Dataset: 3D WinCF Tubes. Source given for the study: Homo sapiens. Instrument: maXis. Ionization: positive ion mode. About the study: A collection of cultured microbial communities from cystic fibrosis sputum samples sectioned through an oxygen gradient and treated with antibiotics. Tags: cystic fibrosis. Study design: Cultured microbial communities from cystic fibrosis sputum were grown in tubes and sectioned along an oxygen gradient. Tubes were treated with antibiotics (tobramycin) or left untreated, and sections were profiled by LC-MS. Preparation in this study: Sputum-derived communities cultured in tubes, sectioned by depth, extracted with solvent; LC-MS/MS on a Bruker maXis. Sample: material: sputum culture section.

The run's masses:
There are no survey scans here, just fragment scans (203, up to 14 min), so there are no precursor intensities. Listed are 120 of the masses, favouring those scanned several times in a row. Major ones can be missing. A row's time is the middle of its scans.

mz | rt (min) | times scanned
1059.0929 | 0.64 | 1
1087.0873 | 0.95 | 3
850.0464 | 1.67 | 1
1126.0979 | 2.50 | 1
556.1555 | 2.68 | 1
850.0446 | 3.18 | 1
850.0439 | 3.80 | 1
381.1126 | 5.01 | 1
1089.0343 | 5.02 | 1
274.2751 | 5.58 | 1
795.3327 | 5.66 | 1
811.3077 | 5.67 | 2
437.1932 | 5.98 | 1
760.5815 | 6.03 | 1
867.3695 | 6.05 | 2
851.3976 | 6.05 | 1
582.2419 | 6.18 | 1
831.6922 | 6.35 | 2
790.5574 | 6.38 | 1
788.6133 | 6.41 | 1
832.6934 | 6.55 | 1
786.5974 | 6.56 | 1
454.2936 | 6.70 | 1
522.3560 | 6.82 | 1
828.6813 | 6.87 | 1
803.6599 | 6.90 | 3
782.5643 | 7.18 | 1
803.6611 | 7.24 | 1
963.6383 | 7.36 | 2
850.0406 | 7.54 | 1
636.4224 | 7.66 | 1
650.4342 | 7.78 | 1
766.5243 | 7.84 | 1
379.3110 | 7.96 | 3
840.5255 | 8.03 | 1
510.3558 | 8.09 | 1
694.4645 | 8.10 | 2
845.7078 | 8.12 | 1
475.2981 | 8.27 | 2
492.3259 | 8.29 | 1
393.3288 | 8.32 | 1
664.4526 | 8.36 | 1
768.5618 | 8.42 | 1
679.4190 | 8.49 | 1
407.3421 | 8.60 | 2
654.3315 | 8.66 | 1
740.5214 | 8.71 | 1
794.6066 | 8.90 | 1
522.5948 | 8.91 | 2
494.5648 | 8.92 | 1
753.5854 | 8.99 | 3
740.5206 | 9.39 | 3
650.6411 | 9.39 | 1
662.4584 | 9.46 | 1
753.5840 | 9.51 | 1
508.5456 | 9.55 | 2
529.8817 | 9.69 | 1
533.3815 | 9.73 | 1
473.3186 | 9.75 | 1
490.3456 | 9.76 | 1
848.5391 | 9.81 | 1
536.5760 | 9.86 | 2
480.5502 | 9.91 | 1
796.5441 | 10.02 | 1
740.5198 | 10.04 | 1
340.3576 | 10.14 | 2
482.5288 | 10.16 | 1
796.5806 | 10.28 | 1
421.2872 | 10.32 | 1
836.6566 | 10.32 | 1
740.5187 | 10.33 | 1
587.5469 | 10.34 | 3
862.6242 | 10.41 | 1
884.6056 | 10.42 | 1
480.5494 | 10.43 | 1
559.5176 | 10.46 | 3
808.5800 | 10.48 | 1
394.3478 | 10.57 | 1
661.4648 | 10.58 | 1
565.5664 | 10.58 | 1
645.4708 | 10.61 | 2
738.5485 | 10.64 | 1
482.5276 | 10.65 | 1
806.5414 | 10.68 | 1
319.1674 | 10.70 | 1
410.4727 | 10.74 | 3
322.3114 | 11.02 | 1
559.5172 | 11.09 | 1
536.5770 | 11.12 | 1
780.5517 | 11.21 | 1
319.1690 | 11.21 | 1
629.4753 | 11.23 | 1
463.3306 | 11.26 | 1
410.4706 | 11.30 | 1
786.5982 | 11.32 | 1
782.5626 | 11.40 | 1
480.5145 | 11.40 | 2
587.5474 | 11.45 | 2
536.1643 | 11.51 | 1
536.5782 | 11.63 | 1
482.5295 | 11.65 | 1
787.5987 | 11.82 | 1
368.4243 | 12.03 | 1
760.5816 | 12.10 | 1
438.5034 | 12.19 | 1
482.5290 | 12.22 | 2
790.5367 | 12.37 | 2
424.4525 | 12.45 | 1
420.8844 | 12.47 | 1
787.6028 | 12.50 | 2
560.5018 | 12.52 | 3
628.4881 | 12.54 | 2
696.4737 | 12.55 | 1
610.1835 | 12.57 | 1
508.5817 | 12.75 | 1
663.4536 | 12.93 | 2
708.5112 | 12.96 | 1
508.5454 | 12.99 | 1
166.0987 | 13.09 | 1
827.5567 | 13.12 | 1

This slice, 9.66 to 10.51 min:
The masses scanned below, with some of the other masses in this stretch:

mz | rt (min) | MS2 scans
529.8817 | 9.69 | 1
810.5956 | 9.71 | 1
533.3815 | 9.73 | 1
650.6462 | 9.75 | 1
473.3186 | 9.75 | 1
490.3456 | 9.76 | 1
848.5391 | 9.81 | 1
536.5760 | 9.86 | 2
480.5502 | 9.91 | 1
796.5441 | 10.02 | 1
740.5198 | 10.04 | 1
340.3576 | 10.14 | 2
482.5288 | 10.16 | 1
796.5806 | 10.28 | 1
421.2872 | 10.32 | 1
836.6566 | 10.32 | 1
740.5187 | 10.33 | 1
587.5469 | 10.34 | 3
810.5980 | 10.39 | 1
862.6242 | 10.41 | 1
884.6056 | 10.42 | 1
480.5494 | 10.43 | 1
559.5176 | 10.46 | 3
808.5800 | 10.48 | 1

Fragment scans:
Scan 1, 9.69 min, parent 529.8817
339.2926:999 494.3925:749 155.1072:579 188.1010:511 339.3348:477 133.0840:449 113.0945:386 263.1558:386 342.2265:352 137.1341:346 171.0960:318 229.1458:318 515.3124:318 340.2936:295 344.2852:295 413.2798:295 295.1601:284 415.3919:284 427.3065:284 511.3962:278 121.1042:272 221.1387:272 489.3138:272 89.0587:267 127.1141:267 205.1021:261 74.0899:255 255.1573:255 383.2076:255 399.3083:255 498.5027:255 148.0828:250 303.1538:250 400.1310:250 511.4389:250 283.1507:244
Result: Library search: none. No confident formula. By mass alone: 155.1072 C9H15O2+, 89.0587 C4H9O2+.

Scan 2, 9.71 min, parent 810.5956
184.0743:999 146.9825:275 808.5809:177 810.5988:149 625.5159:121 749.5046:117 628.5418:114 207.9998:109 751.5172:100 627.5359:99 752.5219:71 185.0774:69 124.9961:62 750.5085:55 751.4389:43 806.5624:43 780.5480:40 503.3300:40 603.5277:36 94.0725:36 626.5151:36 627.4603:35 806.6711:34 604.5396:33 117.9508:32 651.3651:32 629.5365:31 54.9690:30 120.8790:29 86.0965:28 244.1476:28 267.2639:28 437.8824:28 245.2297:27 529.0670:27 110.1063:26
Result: Ion C46H85NO8P+, likely [M+H]+ of C46H84NO8P; structure open. (p = 0.89). Likely class: Glycerophospholipids.
Fragment ions: 146.9825 = C4H4O4P+ | 207.9998 = C5H7NO6P+ | 627.5359 = C41H71O4+ | 752.5219 = C42H75NO8P+ | 780.5480 = C44H79NO8P+ | 810.5988 = C46H85NO8P+ precursor

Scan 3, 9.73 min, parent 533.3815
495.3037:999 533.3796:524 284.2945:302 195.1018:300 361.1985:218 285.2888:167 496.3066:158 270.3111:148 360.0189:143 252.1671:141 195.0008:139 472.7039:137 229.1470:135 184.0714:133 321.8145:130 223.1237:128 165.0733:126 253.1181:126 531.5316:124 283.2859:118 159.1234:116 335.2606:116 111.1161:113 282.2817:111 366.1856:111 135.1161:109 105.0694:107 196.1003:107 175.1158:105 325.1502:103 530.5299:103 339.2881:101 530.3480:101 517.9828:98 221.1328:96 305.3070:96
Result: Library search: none. No confident formula. By mass alone: 135.1161 C10H15+, 111.1161 C8H15+, 105.0694 C8H9+.

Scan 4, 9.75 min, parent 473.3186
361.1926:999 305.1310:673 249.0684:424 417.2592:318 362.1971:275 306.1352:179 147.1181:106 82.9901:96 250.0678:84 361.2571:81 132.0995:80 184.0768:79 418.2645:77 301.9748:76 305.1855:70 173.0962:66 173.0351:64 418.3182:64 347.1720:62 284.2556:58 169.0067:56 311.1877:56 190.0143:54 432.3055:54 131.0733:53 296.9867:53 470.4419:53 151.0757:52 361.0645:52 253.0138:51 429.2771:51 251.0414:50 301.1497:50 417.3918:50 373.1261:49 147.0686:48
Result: Ion C29H46O3P+, likely [M+H]+ of C29H45O3P; structure open. (p = 0.89). Likely class: Benzene and substituted derivatives.
Fragment ions: 82.9901 = H4O3P+ | 173.0351 = C7H10O3P+ | 305.1310 = C17H22O3P+ | 361.1926 = C21H30O3P+
Possible structures for C29H45O3P [M+H]+ (probability): CC(C)(C)c1ccc(OP(C)(=O)Oc2ccc(C(C)(C)C)cc2C(C)(C)C)c(C(C)(C)C)c1 (25%) | bis(2,4-ditert-butylphenyl) methyl phosphite, COP(Oc1ccc(C(C)(C)C)cc1C(C)(C)C)Oc1ccc(C(C)(C)C)cc1C(C)(C)C (14%) | Cc1cc(C(C)(C)C)c(OP(O)Oc2ccc(C(C)(C)C)cc2C(C)(C)C)c(C(C)(C)C)c1 (11%) | not listed (50%)

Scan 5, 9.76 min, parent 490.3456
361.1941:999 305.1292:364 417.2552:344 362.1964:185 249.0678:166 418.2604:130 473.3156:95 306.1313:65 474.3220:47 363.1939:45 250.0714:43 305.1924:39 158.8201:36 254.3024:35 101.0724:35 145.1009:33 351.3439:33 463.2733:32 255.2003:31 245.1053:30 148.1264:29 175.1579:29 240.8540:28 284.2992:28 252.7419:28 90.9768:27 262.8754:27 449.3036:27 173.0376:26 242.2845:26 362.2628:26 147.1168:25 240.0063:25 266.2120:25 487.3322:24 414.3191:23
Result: Comes out with scan 4, and the two masses fit one molecule, C29H45O3P, as [M+H]+ there and [M+NH4]+ here. Without that clue: Tentative composition C31H44N3O2+. This scan alone may not settle the call.

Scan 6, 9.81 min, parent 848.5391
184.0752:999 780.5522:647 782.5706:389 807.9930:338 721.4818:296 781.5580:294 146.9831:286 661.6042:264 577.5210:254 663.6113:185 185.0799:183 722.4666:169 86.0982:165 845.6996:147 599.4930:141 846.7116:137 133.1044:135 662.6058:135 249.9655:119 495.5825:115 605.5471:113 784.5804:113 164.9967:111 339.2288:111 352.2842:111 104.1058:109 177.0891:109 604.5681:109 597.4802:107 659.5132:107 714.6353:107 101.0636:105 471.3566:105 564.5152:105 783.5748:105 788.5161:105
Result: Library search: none. No confident formula. Mass differences fit C2H4O2 to 788.5161. By mass alone: 104.1058 C5H14NO+.

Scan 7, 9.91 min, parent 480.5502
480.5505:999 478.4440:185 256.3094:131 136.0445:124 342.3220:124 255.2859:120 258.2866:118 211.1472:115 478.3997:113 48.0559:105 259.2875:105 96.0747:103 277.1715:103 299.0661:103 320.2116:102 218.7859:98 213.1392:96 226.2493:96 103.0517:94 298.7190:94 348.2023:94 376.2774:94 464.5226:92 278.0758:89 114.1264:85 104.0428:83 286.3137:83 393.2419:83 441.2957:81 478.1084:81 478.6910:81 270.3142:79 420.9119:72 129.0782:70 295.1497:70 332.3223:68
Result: Tentative composition C33H70N+. This scan alone may not settle the call. Much of the strong signal is not assigned to this ion.

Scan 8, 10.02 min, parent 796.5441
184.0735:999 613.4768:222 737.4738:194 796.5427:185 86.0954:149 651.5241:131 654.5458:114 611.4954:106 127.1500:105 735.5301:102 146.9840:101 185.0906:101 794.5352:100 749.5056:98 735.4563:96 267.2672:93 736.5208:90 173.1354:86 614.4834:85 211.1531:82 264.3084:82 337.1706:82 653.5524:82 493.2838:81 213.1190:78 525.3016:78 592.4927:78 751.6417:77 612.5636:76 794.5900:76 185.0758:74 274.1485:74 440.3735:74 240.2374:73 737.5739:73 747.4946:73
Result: Tentative composition C44H79NO9P+. (p = 0.58).
Fragment ions: 86.0954 = C5H12N+ | 146.9840 = C4H4O4P+ | 267.2672 = C18H35O+ | 440.3735 = C26H50NO4+ | 592.4927 = C36H66NO5+ | 653.5524 = C43H73O4+ | 735.5301 = C43H76O7P+ | 736.5208 = C42H75NO7P+ | 737.4738 = C41H70O9P+ | 747.4946 = C43H72O8P+ | 749.5056 = C43H74O8P+

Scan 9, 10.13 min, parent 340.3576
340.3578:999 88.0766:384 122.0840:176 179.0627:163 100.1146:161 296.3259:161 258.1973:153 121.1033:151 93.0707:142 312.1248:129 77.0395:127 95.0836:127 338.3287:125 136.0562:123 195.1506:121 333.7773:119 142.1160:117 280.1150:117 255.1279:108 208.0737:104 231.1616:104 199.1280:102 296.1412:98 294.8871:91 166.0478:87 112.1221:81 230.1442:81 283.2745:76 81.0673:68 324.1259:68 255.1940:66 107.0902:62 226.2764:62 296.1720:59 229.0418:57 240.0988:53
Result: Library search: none. No confident formula. By mass alone: 93.0707 C7H9+, 88.0766 C4H10NO+, 77.0395 C6H5+.

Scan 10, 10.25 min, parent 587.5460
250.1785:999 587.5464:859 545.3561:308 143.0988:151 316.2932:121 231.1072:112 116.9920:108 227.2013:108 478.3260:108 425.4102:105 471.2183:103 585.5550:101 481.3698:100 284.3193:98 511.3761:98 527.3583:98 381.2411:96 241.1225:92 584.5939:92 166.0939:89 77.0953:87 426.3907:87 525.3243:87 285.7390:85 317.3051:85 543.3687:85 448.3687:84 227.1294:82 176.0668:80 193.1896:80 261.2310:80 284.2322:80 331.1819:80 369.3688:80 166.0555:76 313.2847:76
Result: The ion is C36H72N2NaO2+. This ion alone may not settle the call.

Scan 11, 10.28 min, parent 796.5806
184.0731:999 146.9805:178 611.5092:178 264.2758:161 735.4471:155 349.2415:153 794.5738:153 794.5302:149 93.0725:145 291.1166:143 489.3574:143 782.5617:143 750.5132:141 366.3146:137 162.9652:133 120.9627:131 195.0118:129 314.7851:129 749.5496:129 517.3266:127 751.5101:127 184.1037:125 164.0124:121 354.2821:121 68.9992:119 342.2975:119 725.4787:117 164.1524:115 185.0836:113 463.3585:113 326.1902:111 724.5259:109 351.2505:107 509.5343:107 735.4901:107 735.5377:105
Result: Tentative composition C45H83NO8P+.
Fragment ions: 291.1166 = C23H15+ | 326.1902 = C24H24N+ | 342.2975 = C20H40NO3+ | 351.2505 = C21H35O4+ | 489.3574 = C30H49O5+ | 517.3266 = C27H50O7P+ | 724.5259 = C41H75NO7P+ | 749.5496 = C44H78O7P+ | 782.5617 = C44H81NO8P+

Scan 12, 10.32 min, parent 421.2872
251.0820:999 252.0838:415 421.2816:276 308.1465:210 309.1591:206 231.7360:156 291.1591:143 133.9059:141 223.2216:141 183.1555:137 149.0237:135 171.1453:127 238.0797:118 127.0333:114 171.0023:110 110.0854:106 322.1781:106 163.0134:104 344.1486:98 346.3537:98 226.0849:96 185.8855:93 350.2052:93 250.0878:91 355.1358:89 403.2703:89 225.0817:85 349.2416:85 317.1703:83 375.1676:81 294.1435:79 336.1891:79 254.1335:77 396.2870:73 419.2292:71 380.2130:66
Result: Tentative composition C27H37N2O2+. This scan alone may not settle the call. Much of the strong signal is not assigned to this ion.

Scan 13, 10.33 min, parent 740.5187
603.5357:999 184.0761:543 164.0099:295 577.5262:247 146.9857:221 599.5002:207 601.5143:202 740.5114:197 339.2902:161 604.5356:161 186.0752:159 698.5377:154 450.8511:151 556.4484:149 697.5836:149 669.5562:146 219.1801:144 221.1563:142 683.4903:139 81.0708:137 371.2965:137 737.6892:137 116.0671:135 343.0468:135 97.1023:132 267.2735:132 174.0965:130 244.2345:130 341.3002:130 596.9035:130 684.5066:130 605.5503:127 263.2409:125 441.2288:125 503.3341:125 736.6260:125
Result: Tentative composition C41H75NO8P+. This scan alone may not settle the call. (p = 0.79).
Fragment ions: 81.0708 = C6H9+ | 164.0099 = C4H7NO4P+ | 186.0752 = C8H12NO4+ | 339.2902 = C21H39O3+ | 599.5002 = C39H67O4+ | 601.5143 = C39H69O4+ | 603.5357 = C39H71O4+ | 605.5503 = C39H73O4+ | 740.5114 = C41H75NO8P+ precursor

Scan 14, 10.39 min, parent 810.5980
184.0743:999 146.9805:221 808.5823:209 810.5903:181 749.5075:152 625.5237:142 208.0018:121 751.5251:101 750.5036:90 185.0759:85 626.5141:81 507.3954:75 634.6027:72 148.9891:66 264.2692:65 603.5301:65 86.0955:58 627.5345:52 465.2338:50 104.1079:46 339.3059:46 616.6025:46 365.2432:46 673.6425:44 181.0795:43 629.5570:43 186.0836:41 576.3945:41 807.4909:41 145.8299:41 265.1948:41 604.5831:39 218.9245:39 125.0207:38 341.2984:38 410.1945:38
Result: Ion C46H85NO8P+, likely [M+H]+ of C46H84NO8P; structure open. (p = 0.90). Likely class: Glycerophospholipids.
Fragment ions: 86.0955 = C5H12N+ | 104.1079 = C5H14NO+ | 264.2692 = C18H34N+ | 265.1948 = C20H25+ | 339.3059 = C25H39+ | 507.3954 = C31H56O3P+ | 603.5301 = C39H71O4+ | 616.6025 = C41H78NO2+ | 627.5345 = C41H71O4+ | 673.6425 = C45H85O3+ | 751.5251 = C43H76O8P+ | 810.5903 = C46H85NO8P+ precursor

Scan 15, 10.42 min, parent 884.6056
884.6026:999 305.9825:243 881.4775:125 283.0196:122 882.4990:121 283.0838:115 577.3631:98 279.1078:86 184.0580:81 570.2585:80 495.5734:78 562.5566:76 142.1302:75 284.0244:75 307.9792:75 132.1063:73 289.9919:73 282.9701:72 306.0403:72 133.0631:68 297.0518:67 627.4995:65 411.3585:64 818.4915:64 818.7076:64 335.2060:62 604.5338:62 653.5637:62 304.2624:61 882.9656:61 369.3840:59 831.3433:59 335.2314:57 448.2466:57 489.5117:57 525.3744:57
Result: Probably Hex2Cer 34:1;O2, C46H87NO13, as [M+Na]+. This ion alone may not settle the call. (p = 0.80).
Fragment ions: 279.1078 = C11H19O8+ | 284.0244 = C7H10NO11+ | 335.2060 = C16H31O7+ | 562.5566 = C37H72NO2+ | 884.6026 = C46H87NNaO13+ precursor

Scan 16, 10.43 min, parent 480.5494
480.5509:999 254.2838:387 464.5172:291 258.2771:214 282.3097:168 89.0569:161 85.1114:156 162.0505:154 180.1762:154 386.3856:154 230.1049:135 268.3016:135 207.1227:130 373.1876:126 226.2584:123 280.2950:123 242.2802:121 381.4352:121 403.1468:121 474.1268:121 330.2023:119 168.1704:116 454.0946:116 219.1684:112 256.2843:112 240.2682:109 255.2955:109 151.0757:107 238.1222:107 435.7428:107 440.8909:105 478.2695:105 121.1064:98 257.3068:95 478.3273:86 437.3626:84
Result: Tentative composition C33H70N+. Much of the strong signal is not assigned to this ion.

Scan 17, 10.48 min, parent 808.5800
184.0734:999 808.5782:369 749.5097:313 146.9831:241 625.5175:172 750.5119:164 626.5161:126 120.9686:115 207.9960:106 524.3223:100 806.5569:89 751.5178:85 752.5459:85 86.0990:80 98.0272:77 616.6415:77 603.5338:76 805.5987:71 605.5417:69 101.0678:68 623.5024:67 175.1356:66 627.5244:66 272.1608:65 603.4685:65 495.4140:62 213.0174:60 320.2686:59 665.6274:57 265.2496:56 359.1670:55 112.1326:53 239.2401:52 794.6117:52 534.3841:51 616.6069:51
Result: Probably PC 38:5, C46H82NO8P, as [M+H]+. (p = 0.75).
Fragment ions: 120.9686 = C2H2O4P+ | 146.9831 = C4H4O4P+ | 265.2496 = C18H33O+ | 272.1608 = C10H27NO5P+ | 603.5338 = C39H71O4+ | 749.5097 = C43H74O8P+ | 808.5782 = C46H83NO8P+ precursor

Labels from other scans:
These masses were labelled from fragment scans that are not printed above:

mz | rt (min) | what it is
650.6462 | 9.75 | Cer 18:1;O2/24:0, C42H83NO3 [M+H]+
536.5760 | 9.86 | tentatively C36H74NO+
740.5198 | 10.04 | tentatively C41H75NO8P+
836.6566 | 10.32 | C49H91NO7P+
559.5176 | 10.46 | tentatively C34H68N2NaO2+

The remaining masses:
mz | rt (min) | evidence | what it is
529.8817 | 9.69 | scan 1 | unknown
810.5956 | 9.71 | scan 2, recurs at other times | probably C46H84NO8P [M+H]+ (perhaps background, or a peak's tail)
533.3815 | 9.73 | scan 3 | unknown
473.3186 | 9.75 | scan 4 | probably C29H45O3P [M+H]+
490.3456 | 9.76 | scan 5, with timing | tentatively C31H44N3O2+, though it may just be [M+NH4]+ of the molecule that gives 473.3186 (C29H45O3P)
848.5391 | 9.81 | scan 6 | unknown
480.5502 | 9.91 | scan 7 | tentatively C33H70N+ (the spectrum may be mixed)
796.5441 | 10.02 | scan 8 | tentatively C44H79NO9P+
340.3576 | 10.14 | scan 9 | unknown
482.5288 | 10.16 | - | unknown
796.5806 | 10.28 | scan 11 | tentatively C45H83NO8P+
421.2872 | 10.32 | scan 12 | tentatively C27H37N2O2+ (the spectrum may be mixed)
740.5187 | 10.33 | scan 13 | tentatively C41H75NO8P+
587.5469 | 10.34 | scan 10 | probably C36H72N2NaO2+
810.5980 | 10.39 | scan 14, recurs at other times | probably C46H84NO8P [M+H]+ (perhaps background, or a peak's tail)
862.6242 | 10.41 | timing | probably [M+H]+ of the molecule that gives 884.6056 (likely Hex2Cer 34:1;O2)
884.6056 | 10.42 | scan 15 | likely Hex2Cer 34:1;O2, C46H87NO13 [M+Na]+
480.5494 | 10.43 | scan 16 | tentatively C33H70N+ (the spectrum may be mixed)
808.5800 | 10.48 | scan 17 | likely PC 38:5, C46H82NO8P [M+H]+

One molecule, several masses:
- At 10.42 min, 2 masses probably come from one molecule, likely Hex2Cer 34:1;O2 (C46H87NO13): 884.6056 [M+Na]+ and 862.6242 [M+H]+.